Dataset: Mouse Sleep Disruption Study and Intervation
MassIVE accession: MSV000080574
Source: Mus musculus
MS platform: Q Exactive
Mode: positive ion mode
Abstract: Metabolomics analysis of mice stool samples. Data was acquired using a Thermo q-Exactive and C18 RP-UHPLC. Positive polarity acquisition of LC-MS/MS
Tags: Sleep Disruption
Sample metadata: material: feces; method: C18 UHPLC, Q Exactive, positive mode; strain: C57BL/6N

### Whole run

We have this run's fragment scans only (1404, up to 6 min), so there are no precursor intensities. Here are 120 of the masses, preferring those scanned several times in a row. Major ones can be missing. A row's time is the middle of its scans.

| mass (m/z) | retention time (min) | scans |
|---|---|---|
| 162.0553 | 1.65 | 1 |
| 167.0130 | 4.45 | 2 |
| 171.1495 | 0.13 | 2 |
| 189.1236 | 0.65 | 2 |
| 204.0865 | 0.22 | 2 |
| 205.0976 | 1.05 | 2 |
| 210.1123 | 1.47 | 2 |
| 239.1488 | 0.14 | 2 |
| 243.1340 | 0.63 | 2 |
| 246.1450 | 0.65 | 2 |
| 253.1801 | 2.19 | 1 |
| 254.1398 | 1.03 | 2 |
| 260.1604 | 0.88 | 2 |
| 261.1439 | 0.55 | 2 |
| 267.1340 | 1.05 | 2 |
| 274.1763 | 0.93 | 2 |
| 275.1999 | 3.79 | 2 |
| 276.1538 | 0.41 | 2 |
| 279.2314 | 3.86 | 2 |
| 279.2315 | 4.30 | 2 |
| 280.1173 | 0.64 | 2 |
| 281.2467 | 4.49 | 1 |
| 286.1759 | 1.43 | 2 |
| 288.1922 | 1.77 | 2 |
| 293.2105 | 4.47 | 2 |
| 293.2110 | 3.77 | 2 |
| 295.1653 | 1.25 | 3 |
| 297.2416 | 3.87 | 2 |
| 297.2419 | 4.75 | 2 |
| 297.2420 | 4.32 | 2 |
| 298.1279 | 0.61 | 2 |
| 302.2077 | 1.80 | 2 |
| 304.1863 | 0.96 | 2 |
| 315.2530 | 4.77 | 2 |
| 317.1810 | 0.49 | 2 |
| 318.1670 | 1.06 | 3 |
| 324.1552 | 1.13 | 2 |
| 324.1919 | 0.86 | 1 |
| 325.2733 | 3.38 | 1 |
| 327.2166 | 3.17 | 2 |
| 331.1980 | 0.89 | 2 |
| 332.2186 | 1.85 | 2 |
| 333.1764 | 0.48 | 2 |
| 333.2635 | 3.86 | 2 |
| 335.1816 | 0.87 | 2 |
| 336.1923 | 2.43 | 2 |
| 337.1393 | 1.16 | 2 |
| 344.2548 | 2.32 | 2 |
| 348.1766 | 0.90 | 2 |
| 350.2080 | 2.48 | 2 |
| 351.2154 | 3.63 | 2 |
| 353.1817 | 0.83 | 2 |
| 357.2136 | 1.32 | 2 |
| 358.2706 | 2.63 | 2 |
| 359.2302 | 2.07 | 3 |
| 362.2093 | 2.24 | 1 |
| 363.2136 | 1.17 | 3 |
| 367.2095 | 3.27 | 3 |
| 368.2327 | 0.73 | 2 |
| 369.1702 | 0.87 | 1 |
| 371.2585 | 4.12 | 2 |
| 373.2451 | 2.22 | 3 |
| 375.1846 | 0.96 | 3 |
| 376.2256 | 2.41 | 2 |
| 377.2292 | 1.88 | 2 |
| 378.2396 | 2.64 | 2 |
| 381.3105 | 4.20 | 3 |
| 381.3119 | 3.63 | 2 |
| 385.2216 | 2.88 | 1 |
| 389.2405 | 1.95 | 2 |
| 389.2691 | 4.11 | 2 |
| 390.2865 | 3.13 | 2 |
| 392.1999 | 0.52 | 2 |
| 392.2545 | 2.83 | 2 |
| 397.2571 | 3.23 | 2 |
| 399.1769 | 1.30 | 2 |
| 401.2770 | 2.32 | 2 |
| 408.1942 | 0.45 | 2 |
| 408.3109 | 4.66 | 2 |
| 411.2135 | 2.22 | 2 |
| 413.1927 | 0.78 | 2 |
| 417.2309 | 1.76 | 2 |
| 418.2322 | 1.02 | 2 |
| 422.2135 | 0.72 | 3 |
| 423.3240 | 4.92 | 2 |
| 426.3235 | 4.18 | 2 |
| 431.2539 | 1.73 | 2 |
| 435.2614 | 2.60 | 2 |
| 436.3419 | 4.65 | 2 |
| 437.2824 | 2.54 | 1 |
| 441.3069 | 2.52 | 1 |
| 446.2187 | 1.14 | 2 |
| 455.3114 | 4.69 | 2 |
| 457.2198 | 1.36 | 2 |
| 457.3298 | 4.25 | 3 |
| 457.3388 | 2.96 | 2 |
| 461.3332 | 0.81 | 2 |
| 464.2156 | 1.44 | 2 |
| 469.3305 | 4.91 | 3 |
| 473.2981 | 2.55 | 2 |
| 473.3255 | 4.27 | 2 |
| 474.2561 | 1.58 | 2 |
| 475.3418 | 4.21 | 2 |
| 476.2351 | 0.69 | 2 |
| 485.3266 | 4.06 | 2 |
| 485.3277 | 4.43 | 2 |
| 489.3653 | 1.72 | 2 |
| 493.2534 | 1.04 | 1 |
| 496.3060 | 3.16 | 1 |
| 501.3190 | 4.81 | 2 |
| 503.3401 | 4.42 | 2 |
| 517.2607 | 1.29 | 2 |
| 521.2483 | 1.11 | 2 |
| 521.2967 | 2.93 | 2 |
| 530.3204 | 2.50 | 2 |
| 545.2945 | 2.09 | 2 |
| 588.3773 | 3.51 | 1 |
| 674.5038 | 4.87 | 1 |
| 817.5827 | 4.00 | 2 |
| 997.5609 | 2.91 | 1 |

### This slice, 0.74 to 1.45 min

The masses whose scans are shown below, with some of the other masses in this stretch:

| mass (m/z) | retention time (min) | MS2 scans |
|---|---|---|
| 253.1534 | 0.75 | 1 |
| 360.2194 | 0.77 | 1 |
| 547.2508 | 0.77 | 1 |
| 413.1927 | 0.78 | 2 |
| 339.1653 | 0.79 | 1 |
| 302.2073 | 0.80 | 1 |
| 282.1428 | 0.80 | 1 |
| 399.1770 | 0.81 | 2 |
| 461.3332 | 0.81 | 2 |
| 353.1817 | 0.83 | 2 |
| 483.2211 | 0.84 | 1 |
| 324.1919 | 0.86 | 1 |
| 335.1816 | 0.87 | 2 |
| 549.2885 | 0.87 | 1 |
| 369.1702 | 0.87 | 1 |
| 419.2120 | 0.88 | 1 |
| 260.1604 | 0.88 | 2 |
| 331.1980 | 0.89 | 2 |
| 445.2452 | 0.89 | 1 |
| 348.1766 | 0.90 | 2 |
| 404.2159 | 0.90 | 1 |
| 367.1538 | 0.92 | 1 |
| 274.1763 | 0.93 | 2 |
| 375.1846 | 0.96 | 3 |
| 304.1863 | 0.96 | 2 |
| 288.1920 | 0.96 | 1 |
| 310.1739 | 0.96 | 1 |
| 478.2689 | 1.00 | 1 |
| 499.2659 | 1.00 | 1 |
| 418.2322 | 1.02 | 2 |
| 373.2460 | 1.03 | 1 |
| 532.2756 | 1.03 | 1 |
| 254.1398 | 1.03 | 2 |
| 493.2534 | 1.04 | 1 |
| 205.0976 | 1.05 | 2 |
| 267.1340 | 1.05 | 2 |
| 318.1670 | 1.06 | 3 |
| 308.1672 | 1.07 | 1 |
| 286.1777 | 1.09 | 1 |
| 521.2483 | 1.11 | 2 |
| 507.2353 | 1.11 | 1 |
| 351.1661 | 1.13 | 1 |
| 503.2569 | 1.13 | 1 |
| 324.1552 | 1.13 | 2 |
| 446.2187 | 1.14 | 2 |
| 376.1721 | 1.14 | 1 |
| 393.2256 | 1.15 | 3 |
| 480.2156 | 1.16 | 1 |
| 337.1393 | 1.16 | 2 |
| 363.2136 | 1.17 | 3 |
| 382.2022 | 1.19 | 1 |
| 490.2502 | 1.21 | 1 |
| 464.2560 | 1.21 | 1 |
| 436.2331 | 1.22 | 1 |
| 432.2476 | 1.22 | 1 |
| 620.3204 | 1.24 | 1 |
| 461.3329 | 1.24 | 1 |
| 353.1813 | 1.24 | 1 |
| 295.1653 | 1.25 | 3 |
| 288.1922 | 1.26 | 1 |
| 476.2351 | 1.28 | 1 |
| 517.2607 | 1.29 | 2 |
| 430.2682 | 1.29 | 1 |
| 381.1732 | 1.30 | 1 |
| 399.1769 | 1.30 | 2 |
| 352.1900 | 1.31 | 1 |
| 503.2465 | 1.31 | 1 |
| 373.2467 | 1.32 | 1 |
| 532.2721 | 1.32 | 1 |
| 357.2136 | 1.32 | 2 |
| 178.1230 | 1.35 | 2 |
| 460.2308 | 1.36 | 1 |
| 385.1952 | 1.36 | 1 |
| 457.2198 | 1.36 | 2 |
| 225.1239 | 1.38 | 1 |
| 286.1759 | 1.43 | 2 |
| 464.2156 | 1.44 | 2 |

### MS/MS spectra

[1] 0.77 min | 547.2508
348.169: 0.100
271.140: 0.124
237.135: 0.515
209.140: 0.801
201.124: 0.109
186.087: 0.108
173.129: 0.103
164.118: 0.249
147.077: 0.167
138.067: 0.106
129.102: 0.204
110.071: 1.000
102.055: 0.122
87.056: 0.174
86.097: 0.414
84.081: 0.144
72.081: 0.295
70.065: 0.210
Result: C25H35N6O8+; most likely C25H34N6O8 as [M+H]+. No structure assigned. (p = 0.86).
Peaks:
- 70.065 C4H8N+
- 72.081 C4H10N+
- 84.081 C5H10N+
- 86.097 C5H12N+
- 87.056 C3H7N2O+
- 102.055 C4H8NO2+
- 110.071 C5H8N3+
- 138.067 C6H8N3O+
- 147.077 C5H11N2O3+
- 164.118 C9H14N3+
- 173.129 C8H17N2O2+
- 186.087 C7H12N3O3+
- 201.124 C9H17N2O3+
- 209.140 C10H17N4O+
- 237.135 C11H17N4O2+
Candidates for C25H34N6O8 [M+H]+, with the chance of each:
- CC(C)C(NC(=O)C(N)Cc1cnc[nH]1)C(=O)NC(CCC(=O)O)C(=O)NC(Cc1ccc(O)cc1)C(=O)O (in silico), p=0.15
- CC(C)C(NC(=O)C(N)Cc1cnc[nH]1)C(=O)NC(Cc1ccc(O)cc1)C(=O)NC(CCC(=O)O)C(=O)O (in silico), p=0.03
- other, p=0.82

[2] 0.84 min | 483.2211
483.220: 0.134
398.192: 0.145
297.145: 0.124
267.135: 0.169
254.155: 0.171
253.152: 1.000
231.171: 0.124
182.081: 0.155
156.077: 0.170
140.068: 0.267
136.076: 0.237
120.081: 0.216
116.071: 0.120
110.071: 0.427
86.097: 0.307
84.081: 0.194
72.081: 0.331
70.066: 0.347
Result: Fragments with one fitting formula: 136.076 C8H10NO+, 116.071 C5H10NO2+, 86.097 C5H12N+, 84.081 C5H10N+, 72.081 C4H10N+, 70.066 C4H8N+. Commonly read as 136.076 (tyrosine immonium), 86.097 (leucine or isoleucine immonium), 84.081 (lysine or pipecolate immonium), though other structures fit.

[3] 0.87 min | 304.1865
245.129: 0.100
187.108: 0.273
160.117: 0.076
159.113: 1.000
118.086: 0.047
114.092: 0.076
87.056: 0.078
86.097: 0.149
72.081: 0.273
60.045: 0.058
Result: [M+H]+ of C13H25N3O5; a weak lead is Ser-Val-Val, CC(C)C(NC(=O)C(NC(=O)C(N)CO)C(C)C)C(=O)O or something close to it. (p = 0.64).
Peaks:
- 60.045 C2H6NO+
- 72.081 C4H10N+
- 86.097 C5H12N+
- 87.056 C3H7N2O+
- 114.092 C6H12NO+
- 118.086 C5H12NO2+
- 159.113 C7H15N2O2+
- 187.108 C8H15N2O3+

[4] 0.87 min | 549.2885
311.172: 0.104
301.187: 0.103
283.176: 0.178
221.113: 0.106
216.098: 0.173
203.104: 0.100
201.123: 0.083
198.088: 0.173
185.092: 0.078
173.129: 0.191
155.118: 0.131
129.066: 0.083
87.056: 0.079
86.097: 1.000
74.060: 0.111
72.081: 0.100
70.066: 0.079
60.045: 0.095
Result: Fragments with one fitting formula: 155.118 C8H15N2O+, 129.066 C5H9N2O2+, 87.056 C3H7N2O+, 86.097 C5H12N+, 74.060 C3H8NO+, 72.081 C4H10N+, 70.066 C4H8N+, 60.045 C2H6NO+. Commonly read as 86.097 (leucine or isoleucine immonium), though other structures fit.

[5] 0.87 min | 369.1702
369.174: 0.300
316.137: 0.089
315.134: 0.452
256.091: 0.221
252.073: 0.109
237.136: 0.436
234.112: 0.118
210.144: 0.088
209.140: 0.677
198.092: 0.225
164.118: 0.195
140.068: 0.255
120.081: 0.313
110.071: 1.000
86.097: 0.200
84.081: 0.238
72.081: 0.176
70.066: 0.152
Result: Fragments with one fitting formula: 86.097 C5H12N+, 84.081 C5H10N+, 72.081 C4H10N+, 70.066 C4H8N+. Commonly read as 86.097 (leucine or isoleucine immonium), 84.081 (lysine or pipecolate immonium), 70.066 (proline immonium), though other structures fit.

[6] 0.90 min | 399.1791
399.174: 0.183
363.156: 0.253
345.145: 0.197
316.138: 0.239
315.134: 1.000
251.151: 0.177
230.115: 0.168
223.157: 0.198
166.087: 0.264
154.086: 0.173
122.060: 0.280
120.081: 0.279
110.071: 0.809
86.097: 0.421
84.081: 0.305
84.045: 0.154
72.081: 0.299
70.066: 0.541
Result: Fragments with one fitting formula: 122.060 C7H8NO+, 86.097 C5H12N+, 84.081 C5H10N+, 84.045 C4H6NO+, 72.081 C4H10N+, 70.066 C4H8N+. Commonly read as 86.097 (leucine or isoleucine immonium), 84.081 (lysine or pipecolate immonium), 84.045 (glutamate or glutamine fragment), though other structures fit.

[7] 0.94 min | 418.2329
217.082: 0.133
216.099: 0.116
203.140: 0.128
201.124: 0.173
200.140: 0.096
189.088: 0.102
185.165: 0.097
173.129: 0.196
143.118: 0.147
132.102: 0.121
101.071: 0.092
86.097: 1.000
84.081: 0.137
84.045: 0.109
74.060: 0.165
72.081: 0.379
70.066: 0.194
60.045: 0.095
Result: Formula candidates: C22H32N3O5+ 0.17. Fragments with one fitting formula: 143.118 C7H15N2O+, 132.102 C6H14NO2+, 101.071 C4H9N2O+, 86.097 C5H12N+, 84.081 C5H10N+, 84.045 C4H6NO+, 74.060 C3H8NO+, 72.081 C4H10N+, 70.066 C4H8N+, 60.045 C2H6NO+. Commonly read as 86.097 (leucine or isoleucine immonium), 70.066 (proline immonium), though other structures fit.

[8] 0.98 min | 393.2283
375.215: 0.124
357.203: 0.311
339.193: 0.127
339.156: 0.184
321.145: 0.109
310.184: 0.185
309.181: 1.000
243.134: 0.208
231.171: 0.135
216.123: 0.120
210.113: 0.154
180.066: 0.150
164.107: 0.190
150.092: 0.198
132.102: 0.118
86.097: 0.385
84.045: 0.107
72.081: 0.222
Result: Fragments with one fitting formula: 164.107 C10H14NO+, 86.097 C5H12N+, 84.045 C4H6NO+, 72.081 C4H10N+. Commonly read as 86.097 (leucine or isoleucine immonium), though other structures fit.

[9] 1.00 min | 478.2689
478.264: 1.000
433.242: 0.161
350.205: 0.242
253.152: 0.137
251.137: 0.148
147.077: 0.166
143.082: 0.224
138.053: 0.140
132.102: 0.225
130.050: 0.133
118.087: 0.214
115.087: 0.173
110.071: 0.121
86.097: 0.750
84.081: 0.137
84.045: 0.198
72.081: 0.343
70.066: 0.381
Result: Fragments with one fitting formula: 132.102 C6H14NO2+, 130.050 C5H8NO3+, 118.087 C5H12NO2+, 115.087 C5H11N2O+, 86.097 C5H12N+, 84.081 C5H10N+, 84.045 C4H6NO+, 72.081 C4H10N+, 70.066 C4H8N+. Commonly read as 86.097 (leucine or isoleucine immonium), 84.081 (lysine or pipecolate immonium), 84.045 (glutamate or glutamine fragment), though other structures fit.

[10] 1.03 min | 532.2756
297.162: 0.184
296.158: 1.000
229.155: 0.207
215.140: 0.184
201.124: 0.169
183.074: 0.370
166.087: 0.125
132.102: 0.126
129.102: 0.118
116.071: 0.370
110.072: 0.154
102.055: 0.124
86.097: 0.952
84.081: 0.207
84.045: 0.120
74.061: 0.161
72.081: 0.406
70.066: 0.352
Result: Tentative composition C24H39N5NaO7+. This ion alone may not settle the call. (p = 0.71).
Peaks:
- 70.066 C4H8N+
- 72.081 C4H10N+
- 74.061 C3H8NO+
- 84.045 C4H6NO+
- 84.081 C5H10N+
- 86.097 C5H12N+
- 102.055 C4H8NO2+
- 110.072 C5H8N3+
- 116.071 C5H10NO2+
- 132.102 C6H14NO2+
- 166.087 C9H12NO2+
- 183.074 C6H12N2NaO3+
- 201.124 C9H17N2O3+
- 229.155 C11H21N2O3+

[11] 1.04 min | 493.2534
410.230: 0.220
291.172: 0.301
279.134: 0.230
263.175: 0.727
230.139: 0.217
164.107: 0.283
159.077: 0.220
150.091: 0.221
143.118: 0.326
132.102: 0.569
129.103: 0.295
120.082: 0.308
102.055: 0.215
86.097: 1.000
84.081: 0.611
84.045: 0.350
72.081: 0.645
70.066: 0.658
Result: Formula candidates: C25H37N2O8+ 0.10. Fragments with one fitting formula: 159.077 C6H11N2O3+, 102.055 C4H8NO2+, 86.097 C5H12N+, 84.081 C5H10N+, 84.045 C4H6NO+, 72.081 C4H10N+, 70.066 C4H8N+. Commonly read as 86.097 (leucine or isoleucine immonium), 84.081 (lysine or pipecolate immonium), 84.045 (glutamate or glutamine fragment), though other structures fit.

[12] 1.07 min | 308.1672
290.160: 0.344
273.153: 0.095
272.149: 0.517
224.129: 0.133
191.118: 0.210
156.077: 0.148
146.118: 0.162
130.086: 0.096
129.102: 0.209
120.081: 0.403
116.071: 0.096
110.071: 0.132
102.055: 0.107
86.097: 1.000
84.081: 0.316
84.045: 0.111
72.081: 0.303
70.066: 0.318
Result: Fragments with one fitting formula: 116.071 C5H10NO2+, 102.055 C4H8NO2+, 86.097 C5H12N+, 84.081 C5H10N+, 84.045 C4H6NO+, 72.081 C4H10N+, 70.066 C4H8N+. Commonly read as 86.097 (leucine or isoleucine immonium), 84.081 (lysine or pipecolate immonium), 70.066 (proline immonium), though other structures fit.

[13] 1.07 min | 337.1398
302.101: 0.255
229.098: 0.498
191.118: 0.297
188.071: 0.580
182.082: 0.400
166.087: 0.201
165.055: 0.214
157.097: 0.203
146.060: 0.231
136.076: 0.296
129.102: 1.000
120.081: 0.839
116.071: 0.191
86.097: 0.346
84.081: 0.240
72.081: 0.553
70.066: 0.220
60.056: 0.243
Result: C16H21N2O6+; most likely C16H20N2O6 as [M+H]+. No structure assigned. This scan alone may not settle the call. (p = 0.86).
Peaks:
- 70.066 C4H8N+
- 72.081 C4H10N+
- 84.081 C5H10N+
- 86.097 C5H12N+
- 116.071 C5H10NO2+
- 136.076 C8H10NO+
- 146.060 C9H8NO+
- 157.097 C7H13N2O2+
- 165.055 C9H9O3+
- 166.087 C9H12NO2+
- 182.082 C9H12NO3+
- 188.071 C11H10NO2+
- 191.118 C11H15N2O+
- 229.098 C13H13N2O2+
- 302.101 C16H16NO5+

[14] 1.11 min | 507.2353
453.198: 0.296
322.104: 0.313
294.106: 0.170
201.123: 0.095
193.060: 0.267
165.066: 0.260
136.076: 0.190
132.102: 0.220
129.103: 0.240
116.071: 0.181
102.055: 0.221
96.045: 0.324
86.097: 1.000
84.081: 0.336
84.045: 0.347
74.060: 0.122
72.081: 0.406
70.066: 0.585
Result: Fragments with one fitting formula: 132.102 C6H14NO2+, 116.071 C5H10NO2+, 102.055 C4H8NO2+, 96.045 C5H6NO+, 86.097 C5H12N+, 84.081 C5H10N+, 84.045 C4H6NO+, 74.060 C3H8NO+, 72.081 C4H10N+, 70.066 C4H8N+. Commonly read as 86.097 (leucine or isoleucine immonium), 84.081 (lysine or pipecolate immonium), 84.045 (glutamate or glutamine fragment), though other structures fit.

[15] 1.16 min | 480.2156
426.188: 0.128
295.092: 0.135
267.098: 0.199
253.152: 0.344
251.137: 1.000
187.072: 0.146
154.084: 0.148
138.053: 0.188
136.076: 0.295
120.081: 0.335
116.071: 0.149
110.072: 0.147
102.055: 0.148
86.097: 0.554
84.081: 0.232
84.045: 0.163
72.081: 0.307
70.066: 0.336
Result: Fragments with one fitting formula: 136.076 C8H10NO+, 116.071 C5H10NO2+, 102.055 C4H8NO2+, 86.097 C5H12N+, 84.081 C5H10N+, 84.045 C4H6NO+, 72.081 C4H10N+, 70.066 C4H8N+. Commonly read as 136.076 (tyrosine immonium), 86.097 (leucine or isoleucine immonium), 84.081 (lysine or pipecolate immonium), though other structures fit.

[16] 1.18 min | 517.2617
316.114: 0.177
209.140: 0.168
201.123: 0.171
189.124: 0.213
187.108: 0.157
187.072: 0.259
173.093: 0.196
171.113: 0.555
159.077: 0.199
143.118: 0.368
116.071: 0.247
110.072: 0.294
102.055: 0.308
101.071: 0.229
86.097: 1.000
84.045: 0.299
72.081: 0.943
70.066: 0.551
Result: Tentative composition C21H37N6O9+. This spectrum alone may not be enough to confirm it. (p = 0.55).
Peaks:
- 70.066 C4H8N+
- 72.081 C4H10N+
- 84.045 C4H6NO+
- 86.097 C5H12N+
- 101.071 C4H9N2O+
- 102.055 C4H8NO2+
- 110.072 C5H8N3+
- 116.071 C5H10NO2+
- 143.118 C7H15N2O+
- 159.077 C6H11N2O3+
- 171.113 C8H15N2O2+
- 173.093 C7H13N2O3+
- 187.072 C7H11N2O4+
- 187.108 C8H15N2O3+
- 189.124 C8H17N2O3+
- 201.123 C9H17N2O3+
- 209.140 C10H17N4O+
- 316.114 C12H18N3O7+

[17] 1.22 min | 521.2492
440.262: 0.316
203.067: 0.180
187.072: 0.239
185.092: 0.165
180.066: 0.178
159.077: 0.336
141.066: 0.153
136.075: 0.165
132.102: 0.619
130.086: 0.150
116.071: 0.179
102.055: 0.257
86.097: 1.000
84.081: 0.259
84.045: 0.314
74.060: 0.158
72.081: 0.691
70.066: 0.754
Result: Formula candidates: C26H37N2O9+ 0.20. Fragments with one fitting formula: 159.077 C6H11N2O3+, 141.066 C6H9N2O2+, 132.102 C6H14NO2+, 116.071 C5H10NO2+, 102.055 C4H8NO2+, 86.097 C5H12N+, 84.081 C5H10N+, 84.045 C4H6NO+, 74.060 C3H8NO+, 72.081 C4H10N+, 70.066 C4H8N+. Commonly read as 86.097 (leucine or isoleucine immonium), 84.081 (lysine or pipecolate immonium), 84.045 (glutamate or glutamine fragment), though other structures fit.

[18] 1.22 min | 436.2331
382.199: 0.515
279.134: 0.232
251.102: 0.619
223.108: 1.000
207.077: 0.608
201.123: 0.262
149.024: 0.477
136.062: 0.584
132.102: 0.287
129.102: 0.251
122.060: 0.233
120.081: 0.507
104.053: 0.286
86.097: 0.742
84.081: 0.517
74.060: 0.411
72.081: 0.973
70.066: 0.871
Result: Fragments with one fitting formula: 132.102 C6H14NO2+, 122.060 C7H8NO+, 86.097 C5H12N+, 84.081 C5H10N+, 74.060 C3H8NO+, 72.081 C4H10N+, 70.066 C4H8N+. Commonly read as 86.097 (leucine or isoleucine immonium), 84.081 (lysine or pipecolate immonium), 70.066 (proline immonium), though other structures fit.

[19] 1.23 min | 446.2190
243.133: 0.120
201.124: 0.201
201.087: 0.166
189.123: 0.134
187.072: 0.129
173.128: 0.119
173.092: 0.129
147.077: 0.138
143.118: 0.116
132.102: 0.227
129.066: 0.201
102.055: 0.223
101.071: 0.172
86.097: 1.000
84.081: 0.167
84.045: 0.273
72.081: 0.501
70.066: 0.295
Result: Formula candidates: C25H28N5O3+ 0.27. Fragments with one fitting formula: 129.066 C5H9N2O2+, 102.055 C4H8NO2+, 101.071 C4H9N2O+, 86.097 C5H12N+, 84.081 C5H10N+, 84.045 C4H6NO+, 72.081 C4H10N+, 70.066 C4H8N+. Commonly read as 86.097 (leucine or isoleucine immonium), 84.081 (lysine or pipecolate immonium), 84.045 (glutamate or glutamine fragment), though other structures fit.

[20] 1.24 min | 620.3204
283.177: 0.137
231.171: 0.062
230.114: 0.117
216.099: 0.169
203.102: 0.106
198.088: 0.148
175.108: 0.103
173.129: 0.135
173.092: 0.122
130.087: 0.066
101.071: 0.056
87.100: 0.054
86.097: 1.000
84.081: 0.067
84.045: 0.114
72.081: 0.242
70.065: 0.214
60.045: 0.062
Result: Fragments with one fitting formula: 173.092 C7H13N2O3+, 130.087 C6H12NO2+, 101.071 C4H9N2O+, 86.097 C5H12N+, 84.081 C5H10N+, 84.045 C4H6NO+, 72.081 C4H10N+, 70.065 C4H8N+, 60.045 C2H6NO+. Commonly read as 86.097 (leucine or isoleucine immonium), 70.065 (proline immonium), though other structures fit.

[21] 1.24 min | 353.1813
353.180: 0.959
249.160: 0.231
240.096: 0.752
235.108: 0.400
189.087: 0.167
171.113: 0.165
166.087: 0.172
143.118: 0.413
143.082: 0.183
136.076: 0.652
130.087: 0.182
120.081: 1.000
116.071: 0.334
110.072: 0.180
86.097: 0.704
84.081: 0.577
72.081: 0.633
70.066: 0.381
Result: Tentative composition C14H26N4NaO5+. This ion alone may not settle the call. (p = 0.58).
Peaks:
- 70.066 C4H8N+
- 72.081 C4H10N+
- 84.081 C5H10N+
- 86.097 C5H12N+
- 110.072 C5H8N3+
- 116.071 C5H10NO2+
- 130.087 C6H12NO2+
- 136.076 C8H10NO+
- 143.082 C6H11N2O2+
- 143.118 C7H15N2O+
- 166.087 C9H12NO2+
- 171.113 C8H15N2O2+
- 189.087 C7H13N2O4+
- 235.108 C12H15N2O3+
- 240.096 C8H15N3NaO4+
- 353.180 precursor

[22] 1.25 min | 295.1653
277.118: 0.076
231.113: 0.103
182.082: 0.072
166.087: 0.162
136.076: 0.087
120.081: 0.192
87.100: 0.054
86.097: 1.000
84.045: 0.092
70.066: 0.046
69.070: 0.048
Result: [M+H]+ of C15H22N2O4; a weak lead is H-Leu-Tyr-OH, CC(C)CC(N)C(=O)NC(Cc1ccc(O)cc1)C(=O)O or something close to it. (p = 0.55).
Peaks:
- 69.070 C5H9+
- 70.066 C4H8N+
- 84.045 C4H6NO+
- 86.097 C5H12N+
- 136.076 C8H10NO+
- 166.087 C9H12NO2+
- 182.082 C9H12NO3+
- 231.113 C13H15N2O2+

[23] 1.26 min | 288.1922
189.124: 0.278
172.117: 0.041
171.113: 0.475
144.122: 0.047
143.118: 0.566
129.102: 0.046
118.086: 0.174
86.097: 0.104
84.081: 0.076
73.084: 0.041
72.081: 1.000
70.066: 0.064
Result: [M+H]+ of C13H25N3O4; a weak lead is Val-Ala-Val, CC(NC(=O)C(N)C(C)C)C(=O)NC(C(=O)O)C(C)C or something close to it. (p = 0.52).
Peaks:
- 70.066 C4H8N+
- 72.081 C4H10N+
- 84.081 C5H10N+
- 86.097 C5H12N+
- 118.086 C5H12NO2+
- 143.118 C7H15N2O+
- 171.113 C8H15N2O2+
- 189.124 C8H17N2O3+

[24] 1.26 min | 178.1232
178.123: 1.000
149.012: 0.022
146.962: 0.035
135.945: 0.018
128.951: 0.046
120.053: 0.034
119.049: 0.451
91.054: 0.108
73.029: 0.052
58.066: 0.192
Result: Likely trimethyl(phenacyl)azanium, C[N+](C)(C)CC(=O)c1ccccc1 (C11H16NO, [M]+). (p = 0.77).
Peaks:
- 58.066 C3H8N+ dimethyliminium
- 91.054 C7H7+
- 119.049 C8H7O+
- 178.123 precursor
Candidates for C11H16NO [M]+, with the chance of each:
- trimethyl(phenacyl)azanium, C[N+](C)(C)CC(=O)c1ccccc1, p=0.77
- other, p=0.23

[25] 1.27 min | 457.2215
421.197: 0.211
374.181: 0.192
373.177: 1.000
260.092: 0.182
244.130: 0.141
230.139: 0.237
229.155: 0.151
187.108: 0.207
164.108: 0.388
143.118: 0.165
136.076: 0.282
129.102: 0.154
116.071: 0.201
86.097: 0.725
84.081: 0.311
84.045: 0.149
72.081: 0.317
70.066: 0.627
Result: Fragments with one fitting formula: 164.108 C10H14NO+, 116.071 C5H10NO2+, 86.097 C5H12N+, 84.081 C5H10N+, 84.045 C4H6NO+, 72.081 C4H10N+, 70.066 C4H8N+. Commonly read as 86.097 (leucine or isoleucine immonium), 84.081 (lysine or pipecolate immonium), 70.066 (proline immonium), though other structures fit.

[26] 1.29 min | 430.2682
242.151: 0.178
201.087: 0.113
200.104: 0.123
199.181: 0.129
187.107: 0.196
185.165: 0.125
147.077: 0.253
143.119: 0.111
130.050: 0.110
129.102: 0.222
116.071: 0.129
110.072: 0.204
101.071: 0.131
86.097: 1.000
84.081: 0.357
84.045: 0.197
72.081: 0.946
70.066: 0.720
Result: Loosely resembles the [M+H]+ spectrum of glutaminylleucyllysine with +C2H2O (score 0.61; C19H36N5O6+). Fragments with one fitting formula: 147.077 C5H11N2O3+, 143.119 C7H15N2O+, 130.050 C5H8NO3+, 116.071 C5H10NO2+, 101.071 C4H9N2O+, 86.097 C5H12N+, 84.081 C5H10N+, 84.045 C4H6NO+, 72.081 C4H10N+, 70.066 C4H8N+. Commonly read as 86.097 (leucine or isoleucine immonium), 84.081 (lysine or pipecolate immonium), 84.045 (glutamate or glutamine fragment), though other structures fit.

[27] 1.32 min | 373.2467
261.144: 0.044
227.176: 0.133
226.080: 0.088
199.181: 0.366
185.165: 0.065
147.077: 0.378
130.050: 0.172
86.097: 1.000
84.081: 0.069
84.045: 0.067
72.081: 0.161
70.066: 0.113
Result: [M+H]+ of C17H32N4O5; a weak lead is Ile-Ile-Gln, CCC(C)C(N)C(=O)NC(C(=O)NC(CCC(N)=O)C(=O)O)C(C)CC or something close to it. (p = 0.52).
Peaks:
- 70.066 C4H8N+
- 72.081 C4H10N+
- 84.045 C4H6NO+
- 84.081 C5H10N+
- 86.097 C5H12N+
- 130.050 C5H8NO3+
- 147.077 C5H11N2O3+
- 185.165 C10H21N2O+
- 199.181 C11H23N2O+
- 227.176 C12H23N2O2+
- 261.144 C11H21N2O5+
Candidates for C17H32N4O5 [M+H]+, with the chance of each:
- Ile-Ile-Gln, CCC(C)C(N)C(=O)NC(C(=O)NC(CCC(N)=O)C(=O)O)C(C)CC, p=0.12
- Ile-Leu-Gln, CCC(C)C(N)C(=O)NC(CC(C)C)C(=O)NC(CCC(N)=O)C(=O)O, p=0.04
- Leu-Leu-Gln, CC(C)CC(N)C(=O)NC(CC(C)C)C(=O)NC(CCC(N)=O)C(=O)O, p=0.03
- other, p=0.81

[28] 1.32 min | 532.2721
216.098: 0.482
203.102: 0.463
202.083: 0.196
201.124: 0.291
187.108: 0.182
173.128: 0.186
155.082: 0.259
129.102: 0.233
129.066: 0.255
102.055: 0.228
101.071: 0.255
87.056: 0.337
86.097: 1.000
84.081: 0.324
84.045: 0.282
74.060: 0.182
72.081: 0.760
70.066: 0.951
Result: Fragments with one fitting formula: 129.066 C5H9N2O2+, 102.055 C4H8NO2+, 101.071 C4H9N2O+, 87.056 C3H7N2O+, 86.097 C5H12N+, 84.081 C5H10N+, 84.045 C4H6NO+, 74.060 C3H8NO+, 72.081 C4H10N+, 70.066 C4H8N+. Commonly read as 86.097 (leucine or isoleucine immonium), 84.081 (lysine or pipecolate immonium), 84.045 (glutamate or glutamine fragment), though other structures fit.

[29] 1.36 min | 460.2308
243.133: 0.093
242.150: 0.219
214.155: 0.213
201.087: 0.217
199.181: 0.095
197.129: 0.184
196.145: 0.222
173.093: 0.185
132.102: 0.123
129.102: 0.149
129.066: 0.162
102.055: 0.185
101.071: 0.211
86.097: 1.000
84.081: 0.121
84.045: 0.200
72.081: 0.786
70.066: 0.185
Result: Fragments with one fitting formula: 129.066 C5H9N2O2+, 102.055 C4H8NO2+, 101.071 C4H9N2O+, 86.097 C5H12N+, 84.081 C5H10N+, 84.045 C4H6NO+, 72.081 C4H10N+, 70.066 C4H8N+. Commonly read as 86.097 (leucine or isoleucine immonium), 84.045 (glutamate or glutamine fragment), 70.066 (proline immonium), though other structures fit.

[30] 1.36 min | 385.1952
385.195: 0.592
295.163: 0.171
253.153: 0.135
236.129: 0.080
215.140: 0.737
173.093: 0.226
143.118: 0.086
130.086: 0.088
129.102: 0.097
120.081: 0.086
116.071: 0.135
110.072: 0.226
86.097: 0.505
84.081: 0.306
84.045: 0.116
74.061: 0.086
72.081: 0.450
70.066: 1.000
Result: Mass differences fit C5H8O4 to 253.153. Fragments with one fitting formula: 116.071 C5H10NO2+, 86.097 C5H12N+, 84.081 C5H10N+, 84.045 C4H6NO+, 74.061 C3H8NO+, 72.081 C4H10N+, 70.066 C4H8N+. Commonly read as 86.097 (leucine or isoleucine immonium), 84.081 (lysine or pipecolate immonium), 70.066 (proline immonium), though other structures fit.

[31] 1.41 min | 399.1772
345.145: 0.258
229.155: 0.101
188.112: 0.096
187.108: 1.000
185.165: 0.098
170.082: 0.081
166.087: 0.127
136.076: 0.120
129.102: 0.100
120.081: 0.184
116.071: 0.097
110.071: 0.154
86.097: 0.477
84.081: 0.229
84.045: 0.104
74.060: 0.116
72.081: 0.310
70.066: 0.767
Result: Formula candidates: C18H27N2O8+ 0.20. Mass differences fit 3 H2O to 345.145. Fragments with one fitting formula: 136.076 C8H10NO+, 116.071 C5H10NO2+, 86.097 C5H12N+, 84.081 C5H10N+, 84.045 C4H6NO+, 74.060 C3H8NO+, 72.081 C4H10N+, 70.066 C4H8N+. Commonly read as 86.097 (leucine or isoleucine immonium), 84.081 (lysine or pipecolate immonium), 70.066 (proline immonium), though other structures fit.

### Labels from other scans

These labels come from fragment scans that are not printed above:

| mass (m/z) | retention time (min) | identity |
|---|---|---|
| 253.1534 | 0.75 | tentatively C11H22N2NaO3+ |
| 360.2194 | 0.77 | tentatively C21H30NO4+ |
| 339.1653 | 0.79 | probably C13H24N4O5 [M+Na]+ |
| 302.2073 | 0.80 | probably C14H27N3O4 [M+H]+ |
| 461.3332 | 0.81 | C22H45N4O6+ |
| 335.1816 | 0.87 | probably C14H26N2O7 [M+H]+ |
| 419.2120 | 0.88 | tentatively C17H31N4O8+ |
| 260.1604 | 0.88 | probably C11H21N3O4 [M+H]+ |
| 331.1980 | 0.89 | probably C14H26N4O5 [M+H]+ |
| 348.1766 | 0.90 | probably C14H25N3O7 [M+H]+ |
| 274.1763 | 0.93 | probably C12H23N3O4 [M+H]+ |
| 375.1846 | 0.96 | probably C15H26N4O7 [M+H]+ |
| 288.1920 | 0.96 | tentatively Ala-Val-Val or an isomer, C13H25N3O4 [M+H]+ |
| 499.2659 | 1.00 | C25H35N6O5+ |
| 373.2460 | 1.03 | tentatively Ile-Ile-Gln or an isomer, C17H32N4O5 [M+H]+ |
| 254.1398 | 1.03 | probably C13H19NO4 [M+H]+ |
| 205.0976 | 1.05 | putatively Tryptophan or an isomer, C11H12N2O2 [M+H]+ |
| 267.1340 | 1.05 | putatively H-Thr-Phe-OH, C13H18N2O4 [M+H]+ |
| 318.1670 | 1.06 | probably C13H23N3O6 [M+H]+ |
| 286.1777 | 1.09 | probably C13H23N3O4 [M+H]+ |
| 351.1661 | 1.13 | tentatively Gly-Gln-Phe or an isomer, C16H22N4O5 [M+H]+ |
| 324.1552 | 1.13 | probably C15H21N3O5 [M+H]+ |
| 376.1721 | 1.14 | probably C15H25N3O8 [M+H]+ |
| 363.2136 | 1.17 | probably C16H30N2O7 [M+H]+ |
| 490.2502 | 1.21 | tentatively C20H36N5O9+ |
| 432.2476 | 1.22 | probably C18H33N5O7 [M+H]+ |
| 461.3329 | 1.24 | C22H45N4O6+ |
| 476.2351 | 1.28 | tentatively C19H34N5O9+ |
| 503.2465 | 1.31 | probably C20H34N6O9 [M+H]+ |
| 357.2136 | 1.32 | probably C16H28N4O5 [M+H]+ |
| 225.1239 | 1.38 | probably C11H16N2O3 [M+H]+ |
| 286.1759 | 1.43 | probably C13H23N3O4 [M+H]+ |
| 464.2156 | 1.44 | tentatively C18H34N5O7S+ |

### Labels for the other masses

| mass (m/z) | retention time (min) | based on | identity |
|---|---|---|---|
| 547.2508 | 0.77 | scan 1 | probably C25H34N6O8 [M+H]+ |
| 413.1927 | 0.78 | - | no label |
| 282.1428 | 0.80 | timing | probably [M+Na]+ of the molecule that gives 260.1604 (C11H21N3O4) |
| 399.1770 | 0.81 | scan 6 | no label |
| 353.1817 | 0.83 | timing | probably [M+Na]+ of the molecule that gives 331.1980 (C14H26N4O5) |
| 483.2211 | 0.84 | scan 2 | no label |
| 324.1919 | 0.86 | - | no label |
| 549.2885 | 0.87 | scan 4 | no label |
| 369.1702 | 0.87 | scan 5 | no label |
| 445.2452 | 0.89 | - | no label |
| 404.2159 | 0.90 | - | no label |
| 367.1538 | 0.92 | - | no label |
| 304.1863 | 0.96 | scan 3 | tentatively Ser-Val-Val or an isomer, C13H25N3O5 [M+H]+ |
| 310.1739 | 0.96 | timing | probably [M+Na]+ of the molecule that gives 288.1920 (tentatively Ala-Val-Val or an isomer) |
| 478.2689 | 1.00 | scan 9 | no label |
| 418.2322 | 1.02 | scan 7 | no label |
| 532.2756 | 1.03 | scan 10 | tentatively C24H39N5NaO7+ |
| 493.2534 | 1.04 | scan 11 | no label |
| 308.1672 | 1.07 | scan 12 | no label |
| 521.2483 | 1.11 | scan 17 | no label |
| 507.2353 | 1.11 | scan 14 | no label |
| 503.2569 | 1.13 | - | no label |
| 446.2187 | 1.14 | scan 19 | no label |
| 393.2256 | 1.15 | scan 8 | no label |
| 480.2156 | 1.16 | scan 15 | no label |
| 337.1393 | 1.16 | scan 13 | probably C16H20N2O6 [M+H]+ |
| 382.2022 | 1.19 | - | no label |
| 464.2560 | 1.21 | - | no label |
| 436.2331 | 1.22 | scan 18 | no label |
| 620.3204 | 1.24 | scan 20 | no label |
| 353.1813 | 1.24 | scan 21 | tentatively C14H26N4NaO5+ |
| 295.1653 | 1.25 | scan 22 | tentatively H-Leu-Tyr-OH or an isomer, C15H22N2O4 [M+H]+ |
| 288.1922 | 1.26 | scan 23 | tentatively Val-Ala-Val or an isomer, C13H25N3O4 [M+H]+ |
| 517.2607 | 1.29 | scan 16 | tentatively C21H37N6O9+ |
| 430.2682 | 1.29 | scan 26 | no label |
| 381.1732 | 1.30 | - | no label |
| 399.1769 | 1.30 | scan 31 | no label |
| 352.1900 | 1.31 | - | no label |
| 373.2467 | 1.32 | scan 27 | tentatively Ile-Ile-Gln or an isomer, C17H32N4O5 [M+H]+ |
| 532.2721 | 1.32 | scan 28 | no label |
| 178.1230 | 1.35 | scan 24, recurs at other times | likely trimethyl(phenacyl)azanium, C11H16NO [M]+ (perhaps background, or a peak's tail) |
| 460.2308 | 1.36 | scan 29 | no label |
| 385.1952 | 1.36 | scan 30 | no label |
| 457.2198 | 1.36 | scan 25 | no label |

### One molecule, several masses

- At 0.88 min, 2 masses probably come from one molecule, C11H21N3O4: 260.1604 [M+H]+ and 282.1428 [M+Na]+.
- At 0.89 min, 2 masses probably come from one molecule, C14H26N4O5: 331.1980 [M+H]+ and 353.1817 [M+Na]+.
- At 0.96 min, 2 masses probably come from one molecule, tentatively Ala-Val-Val or an isomer (C13H25N3O4): 288.1920 [M+H]+ and 310.1739 [M+Na]+.